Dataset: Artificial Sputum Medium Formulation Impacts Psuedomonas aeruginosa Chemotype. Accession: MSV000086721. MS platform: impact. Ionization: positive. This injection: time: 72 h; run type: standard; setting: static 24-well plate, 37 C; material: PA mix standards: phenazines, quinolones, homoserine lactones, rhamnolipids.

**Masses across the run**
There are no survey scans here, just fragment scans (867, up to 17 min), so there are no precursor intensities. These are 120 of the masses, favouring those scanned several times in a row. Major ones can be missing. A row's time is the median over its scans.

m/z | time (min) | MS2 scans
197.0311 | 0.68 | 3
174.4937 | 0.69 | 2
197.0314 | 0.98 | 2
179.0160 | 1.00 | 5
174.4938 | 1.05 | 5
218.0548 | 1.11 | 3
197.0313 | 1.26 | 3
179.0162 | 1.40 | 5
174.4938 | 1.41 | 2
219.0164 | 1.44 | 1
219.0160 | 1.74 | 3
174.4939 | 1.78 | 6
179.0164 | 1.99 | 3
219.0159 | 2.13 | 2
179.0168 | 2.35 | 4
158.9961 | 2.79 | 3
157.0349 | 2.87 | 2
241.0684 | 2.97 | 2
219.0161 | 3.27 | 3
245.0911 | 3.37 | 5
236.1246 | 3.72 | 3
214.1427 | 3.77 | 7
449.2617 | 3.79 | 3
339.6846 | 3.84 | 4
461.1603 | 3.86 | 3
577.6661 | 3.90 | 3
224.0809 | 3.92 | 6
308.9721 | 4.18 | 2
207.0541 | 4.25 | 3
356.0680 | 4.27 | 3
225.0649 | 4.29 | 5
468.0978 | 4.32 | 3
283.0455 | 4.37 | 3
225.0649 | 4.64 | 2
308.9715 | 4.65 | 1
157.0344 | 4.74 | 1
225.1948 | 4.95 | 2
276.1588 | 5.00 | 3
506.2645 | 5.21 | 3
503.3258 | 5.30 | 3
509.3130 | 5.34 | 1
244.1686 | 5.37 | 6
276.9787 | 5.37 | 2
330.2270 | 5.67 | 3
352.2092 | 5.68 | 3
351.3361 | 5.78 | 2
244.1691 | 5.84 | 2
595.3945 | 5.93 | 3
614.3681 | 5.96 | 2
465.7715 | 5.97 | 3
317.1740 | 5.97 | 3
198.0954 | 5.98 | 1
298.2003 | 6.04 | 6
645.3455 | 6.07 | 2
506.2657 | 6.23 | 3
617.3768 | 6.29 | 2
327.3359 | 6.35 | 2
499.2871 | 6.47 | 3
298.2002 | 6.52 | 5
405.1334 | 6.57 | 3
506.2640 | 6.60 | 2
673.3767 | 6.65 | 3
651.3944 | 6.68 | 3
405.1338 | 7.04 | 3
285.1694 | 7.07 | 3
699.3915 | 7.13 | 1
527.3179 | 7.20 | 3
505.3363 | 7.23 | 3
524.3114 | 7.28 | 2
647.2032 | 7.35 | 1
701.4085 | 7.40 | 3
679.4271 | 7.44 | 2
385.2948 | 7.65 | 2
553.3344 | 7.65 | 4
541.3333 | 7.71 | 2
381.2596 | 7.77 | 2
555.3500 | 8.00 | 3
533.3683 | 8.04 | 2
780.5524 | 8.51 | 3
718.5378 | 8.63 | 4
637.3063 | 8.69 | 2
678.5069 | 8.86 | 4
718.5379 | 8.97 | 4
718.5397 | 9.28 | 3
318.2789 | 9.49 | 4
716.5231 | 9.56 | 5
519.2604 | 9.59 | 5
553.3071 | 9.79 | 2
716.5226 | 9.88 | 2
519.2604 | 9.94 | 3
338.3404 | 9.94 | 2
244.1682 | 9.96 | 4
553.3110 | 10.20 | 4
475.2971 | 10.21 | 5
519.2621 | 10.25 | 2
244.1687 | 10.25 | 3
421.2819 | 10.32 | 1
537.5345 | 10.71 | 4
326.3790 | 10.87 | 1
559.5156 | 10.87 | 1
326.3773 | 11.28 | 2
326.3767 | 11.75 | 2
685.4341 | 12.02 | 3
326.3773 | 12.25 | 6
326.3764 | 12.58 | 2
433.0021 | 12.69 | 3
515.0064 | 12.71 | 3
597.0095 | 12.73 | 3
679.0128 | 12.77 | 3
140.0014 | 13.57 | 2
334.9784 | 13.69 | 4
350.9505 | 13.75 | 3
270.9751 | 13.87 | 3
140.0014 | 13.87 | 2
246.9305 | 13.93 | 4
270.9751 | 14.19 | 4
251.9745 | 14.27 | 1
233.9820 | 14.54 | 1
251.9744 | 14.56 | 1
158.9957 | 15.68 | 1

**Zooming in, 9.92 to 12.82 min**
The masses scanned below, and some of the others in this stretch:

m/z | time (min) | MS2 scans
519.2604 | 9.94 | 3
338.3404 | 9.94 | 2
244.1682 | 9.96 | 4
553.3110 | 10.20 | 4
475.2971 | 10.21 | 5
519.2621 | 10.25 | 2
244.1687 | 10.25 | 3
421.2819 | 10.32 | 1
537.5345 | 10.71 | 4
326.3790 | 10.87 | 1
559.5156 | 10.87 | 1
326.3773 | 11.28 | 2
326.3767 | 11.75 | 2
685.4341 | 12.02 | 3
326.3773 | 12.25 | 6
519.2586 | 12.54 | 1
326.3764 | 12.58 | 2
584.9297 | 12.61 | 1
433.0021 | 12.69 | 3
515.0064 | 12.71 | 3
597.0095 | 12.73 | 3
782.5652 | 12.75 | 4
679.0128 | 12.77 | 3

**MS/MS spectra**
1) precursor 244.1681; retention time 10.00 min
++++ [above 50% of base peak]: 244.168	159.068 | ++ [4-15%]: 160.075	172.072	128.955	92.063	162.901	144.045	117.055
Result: Tentatively HHQ, CCCCCCCc1cc(=O)c2ccccc2[nH]1 or a related isomer (C16H21NO, [M+H]+). A better scan would help confirm this.
Fragment ions: 144.045 = C9H6NO+ loss of C7H16 | 159.068 = C10H9NO+• | 160.075 = C10H10NO+ loss of C6H12 | 244.168 = precursor
Chance of each structure for C16H21NO [M+H]+: 0.33 HHQ, CCCCCCCc1cc(=O)c2ccccc2[nH]1 | 0.05 2-(5-methylhexyl)-1H-quinolin-4-one, CC(C)CCCCc1cc(=O)c2ccccc2[nH]1 | 0.62 none of these

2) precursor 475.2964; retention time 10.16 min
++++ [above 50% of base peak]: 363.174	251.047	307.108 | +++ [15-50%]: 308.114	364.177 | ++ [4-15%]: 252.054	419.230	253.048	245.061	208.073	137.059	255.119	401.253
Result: Best ion formula, uncertain: C28H44O4P+. A better scan would help confirm this.

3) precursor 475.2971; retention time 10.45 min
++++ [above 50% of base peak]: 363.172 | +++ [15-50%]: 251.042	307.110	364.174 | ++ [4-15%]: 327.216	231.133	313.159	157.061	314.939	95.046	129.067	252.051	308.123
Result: Best ion formula, uncertain: C28H44O4P+. A better scan would help confirm this.
Fragment ions: 363.172 = C20H28O4P+ loss of C8H16
Chance of each structure for C28H43O4P [M+H]+: 0.17 CC(C)(C)CC(C)(C)c1ccc(OP(=O)(O)Oc2ccc(C(C)(C)CC(C)(C)C)cc2)cc1 | 0.06 bis(2,4-ditert-butylphenyl) hydrogen phosphate, CC(C)(C)c1ccc(OP(=O)(O)Oc2ccc(C(C)(C)C)cc2C(C)(C)C)c(C(C)(C)C)c1 | 0.05 bis(4-tert-butylphenyl) 2-ethylhexyl phosphate, CCCCC(CC)COP(=O)(Oc1ccc(C(C)(C)C)cc1)Oc1ccc(C(C)(C)C)cc1 | 0.72 none of these

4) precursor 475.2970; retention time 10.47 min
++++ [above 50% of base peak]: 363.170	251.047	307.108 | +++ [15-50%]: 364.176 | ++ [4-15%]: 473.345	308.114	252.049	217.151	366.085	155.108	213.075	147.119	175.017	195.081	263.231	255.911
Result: Likely formula C28H43O4P ([M+H]+, ion C28H44O4P+). Likely class: Organic phosphoric acids and derivatives.
Fragment ions: 307.108 = C16H20O4P+ loss of C12H24 | 308.114 = C16H21O4P+• | 363.170 = C20H28O4P+ loss of C8H16

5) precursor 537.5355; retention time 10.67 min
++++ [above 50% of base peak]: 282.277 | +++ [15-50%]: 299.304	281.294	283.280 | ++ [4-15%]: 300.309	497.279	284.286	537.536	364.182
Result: Likely formula C34H68N2O2 ([M+H]+, ion C34H69N2O2+). A better scan would help confirm this.
Fragment ions: 281.294 = C18H37N2+ | 282.277 = C18H36NO+ | 299.304 = C18H39N2O+ | 537.536 = precursor
Chance of each structure for C34H68N2O2 [M+H]+: 0.46 N-[2-(hexadecanoylamino)ethyl]hexadecanamide, CCCCCCCCCCCCCCCC(=O)NCCNC(=O)CCCCCCCCCCCCCCC | 0.54 none of these

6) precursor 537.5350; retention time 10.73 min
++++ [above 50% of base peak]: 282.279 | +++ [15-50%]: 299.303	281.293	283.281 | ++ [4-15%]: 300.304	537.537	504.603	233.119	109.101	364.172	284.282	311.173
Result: Tentatively N-[2-(hexadecanoylamino)ethyl]hexadecanamide, CCCCCCCCCCCCCCCC(=O)NCCNC(=O)CCCCCCCCCCCCCCC or a related isomer (C34H68N2O2, [M+H]+). A better scan would help confirm this.
Fragment ions: 109.101 = C8H13+ | 281.293 = C18H37N2+ | 282.279 = C18H36NO+ | 299.303 = C18H39N2O+ | 537.537 = precursor

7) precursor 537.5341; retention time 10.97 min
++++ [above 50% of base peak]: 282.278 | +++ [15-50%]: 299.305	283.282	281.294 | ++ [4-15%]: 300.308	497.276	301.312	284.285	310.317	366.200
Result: Likely formula C34H68N2O2 ([M+H]+, ion C34H69N2O2+). A better scan would help confirm this.
Fragment ions: 281.294 = C18H37N2+ | 282.278 = C18H36NO+ | 299.305 = C18H39N2O+
Chance of each structure for C34H68N2O2 [M+H]+: 0.45 N-[2-(hexadecanoylamino)ethyl]hexadecanamide, CCCCCCCCCCCCCCCC(=O)NCCNC(=O)CCCCCCCCCCCCCCC | 0.55 none of these

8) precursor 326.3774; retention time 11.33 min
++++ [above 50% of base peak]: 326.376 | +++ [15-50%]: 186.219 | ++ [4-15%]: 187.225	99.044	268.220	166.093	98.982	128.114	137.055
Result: Best ion formula, uncertain: C22H48N+.

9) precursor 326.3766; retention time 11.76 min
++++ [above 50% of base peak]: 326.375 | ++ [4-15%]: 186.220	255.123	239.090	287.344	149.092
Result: Tentatively Didecyl-dimethylammonium, CCCCCCCCCC[N+](C)(C)CCCCCCCCCC or a related isomer (C22H48N, [M]+).

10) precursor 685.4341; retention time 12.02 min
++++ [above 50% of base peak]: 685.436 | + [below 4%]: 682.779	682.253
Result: The ion is C42H63NaO4P+. Another ion of the same compound would help confirm this.

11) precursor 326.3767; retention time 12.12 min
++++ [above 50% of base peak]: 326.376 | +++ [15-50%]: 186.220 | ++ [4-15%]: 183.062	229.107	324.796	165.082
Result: Tentatively Didecyl-dimethylammonium, CCCCCCCCCC[N+](C)(C)CCCCCCCCCC or a related isomer (C22H48N, [M]+).

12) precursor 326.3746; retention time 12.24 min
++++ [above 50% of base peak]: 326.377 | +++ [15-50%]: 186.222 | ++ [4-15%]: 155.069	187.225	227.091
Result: The ion is C22H48N+. A better scan would help confirm this.

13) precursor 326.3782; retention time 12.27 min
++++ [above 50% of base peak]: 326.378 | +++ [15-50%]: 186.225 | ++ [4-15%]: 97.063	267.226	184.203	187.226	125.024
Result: The ion is C22H48N+. A better scan would help confirm this.

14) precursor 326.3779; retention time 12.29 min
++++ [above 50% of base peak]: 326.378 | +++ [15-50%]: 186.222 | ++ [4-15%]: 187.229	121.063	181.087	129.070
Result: Best ion formula, uncertain: C22H48N+.

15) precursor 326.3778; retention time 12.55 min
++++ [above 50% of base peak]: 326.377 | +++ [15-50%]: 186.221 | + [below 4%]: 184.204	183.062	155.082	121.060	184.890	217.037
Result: Best ion formula, uncertain: C22H48N+.
Fragment ions: 184.204 = C12H26N+ loss of C10H22 | 186.221 = C12H28N+ loss of C10H20 | 326.377 = precursor

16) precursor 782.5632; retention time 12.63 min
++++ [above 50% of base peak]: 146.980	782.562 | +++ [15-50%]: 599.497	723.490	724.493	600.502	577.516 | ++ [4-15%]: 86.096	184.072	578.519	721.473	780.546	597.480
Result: Probably PC 34:1, C42H82NO8P, as [M+Na]+.
Fragment ions: 86.096 = C5H12N+ | 146.980 = C2H5NaO4P+ | 723.490 = C39H73NaO8P+ loss of C3H9N | 782.562 = precursor

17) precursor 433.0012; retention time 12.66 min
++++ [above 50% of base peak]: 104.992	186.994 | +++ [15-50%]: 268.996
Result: Probably not a sample metabolite as such: salt cluster ion, C10H15O10Na6+.

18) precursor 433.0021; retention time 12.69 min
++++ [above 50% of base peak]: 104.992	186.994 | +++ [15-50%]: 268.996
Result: Probably not a sample metabolite as such: salt cluster ion, C10H15O10Na6+.

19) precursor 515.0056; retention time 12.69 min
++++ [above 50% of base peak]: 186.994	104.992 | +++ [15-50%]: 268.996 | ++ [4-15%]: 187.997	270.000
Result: Probably not a sample metabolite as such: salt cluster ion, C12H18O12Na7+.

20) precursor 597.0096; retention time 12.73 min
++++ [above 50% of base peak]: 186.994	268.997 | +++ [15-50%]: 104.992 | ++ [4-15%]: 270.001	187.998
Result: Probably not a sample metabolite as such: salt cluster ion, C14H21O14Na8+.

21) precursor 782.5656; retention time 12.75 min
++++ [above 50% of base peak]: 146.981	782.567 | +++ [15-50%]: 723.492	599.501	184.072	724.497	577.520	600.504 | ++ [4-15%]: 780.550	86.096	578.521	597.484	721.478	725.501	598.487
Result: Probably PC 34:1, C42H82NO8P, as [M+Na]+.
Fragment ions: 86.096 = C5H12N+ | 146.981 = C2H5NaO4P+ | 577.520 = C40H67NO+• | 723.492 = C39H73NaO8P+ loss of C3H9N | 782.567 = precursor

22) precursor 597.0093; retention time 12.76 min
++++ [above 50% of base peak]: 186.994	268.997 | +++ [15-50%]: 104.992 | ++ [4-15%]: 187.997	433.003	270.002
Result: Probably not a sample metabolite as such: salt cluster ion, C14H21O14Na8+.

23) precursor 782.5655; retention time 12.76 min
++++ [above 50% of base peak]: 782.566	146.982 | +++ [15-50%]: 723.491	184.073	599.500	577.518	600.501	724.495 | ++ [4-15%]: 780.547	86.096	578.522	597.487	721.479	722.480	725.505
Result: Probably PC 34:1, C42H82NO8P, as [M+Na]+.
Fragment ions: 86.096 = C5H12N+ | 146.982 = C2H5NaO4P+ | 597.487 = C39H65O4+ | 723.491 = C39H73NaO8P+ loss of C3H9N | 725.505 = C39H75NaO8P+ loss of C3H7N | 782.566 = precursor

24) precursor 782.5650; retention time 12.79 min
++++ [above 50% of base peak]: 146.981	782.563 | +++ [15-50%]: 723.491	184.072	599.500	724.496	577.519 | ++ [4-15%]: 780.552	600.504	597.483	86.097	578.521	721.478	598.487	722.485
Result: Probably PC 34:1, C42H82NO8P, as [M+Na]+.
Fragment ions: 146.981 = C2H5NaO4P+ | 723.491 = C39H73NaO8P+ loss of C3H9N | 782.563 = precursor

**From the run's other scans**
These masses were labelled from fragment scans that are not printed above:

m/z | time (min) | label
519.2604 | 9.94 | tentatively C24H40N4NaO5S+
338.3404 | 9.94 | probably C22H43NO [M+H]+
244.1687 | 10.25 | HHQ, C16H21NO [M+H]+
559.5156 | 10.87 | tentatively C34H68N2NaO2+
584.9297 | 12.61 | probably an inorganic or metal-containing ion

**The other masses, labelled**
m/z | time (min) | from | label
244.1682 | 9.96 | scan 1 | tentatively HHQ or an isomer, C16H21NO [M+H]+
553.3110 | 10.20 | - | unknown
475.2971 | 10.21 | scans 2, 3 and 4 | probably C28H43O4P [M+H]+
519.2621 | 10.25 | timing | probably [M+2Na-H]+ of the molecule that gives 475.2971 (C28H43O4P)
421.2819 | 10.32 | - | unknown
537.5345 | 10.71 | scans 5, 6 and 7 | tentatively N-[2-(hexadecanoylamino)ethyl]hexadecanamide or an isomer, C34H68N2O2 [M+H]+, usually a lab contaminant
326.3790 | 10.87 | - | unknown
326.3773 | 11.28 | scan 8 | tentatively C22H48N+
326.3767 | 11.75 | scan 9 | tentatively Didecyl-dimethylammonium or an isomer, C22H48N [M]+, usually a lab contaminant
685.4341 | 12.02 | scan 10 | probably C42H63NaO4P+
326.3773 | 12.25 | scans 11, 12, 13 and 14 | tentatively Didecyl-dimethylammonium or an isomer, C22H48N [M]+, usually a lab contaminant
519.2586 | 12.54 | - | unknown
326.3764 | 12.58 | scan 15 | tentatively C22H48N+
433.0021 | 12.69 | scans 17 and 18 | probably a salt cluster ion
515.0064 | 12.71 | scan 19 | probably a salt cluster ion
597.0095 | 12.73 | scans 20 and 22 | probably a salt cluster ion
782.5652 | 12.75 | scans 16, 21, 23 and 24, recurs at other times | likely PC 34:1, C42H82NO8P [M+Na]+ (perhaps background, or a peak's tail)
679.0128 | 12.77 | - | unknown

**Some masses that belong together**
- At 10.21 min, 2 masses probably come from one molecule, C28H43O4P: 475.2971 [M+H]+ and 519.2621 [M+2Na-H]+.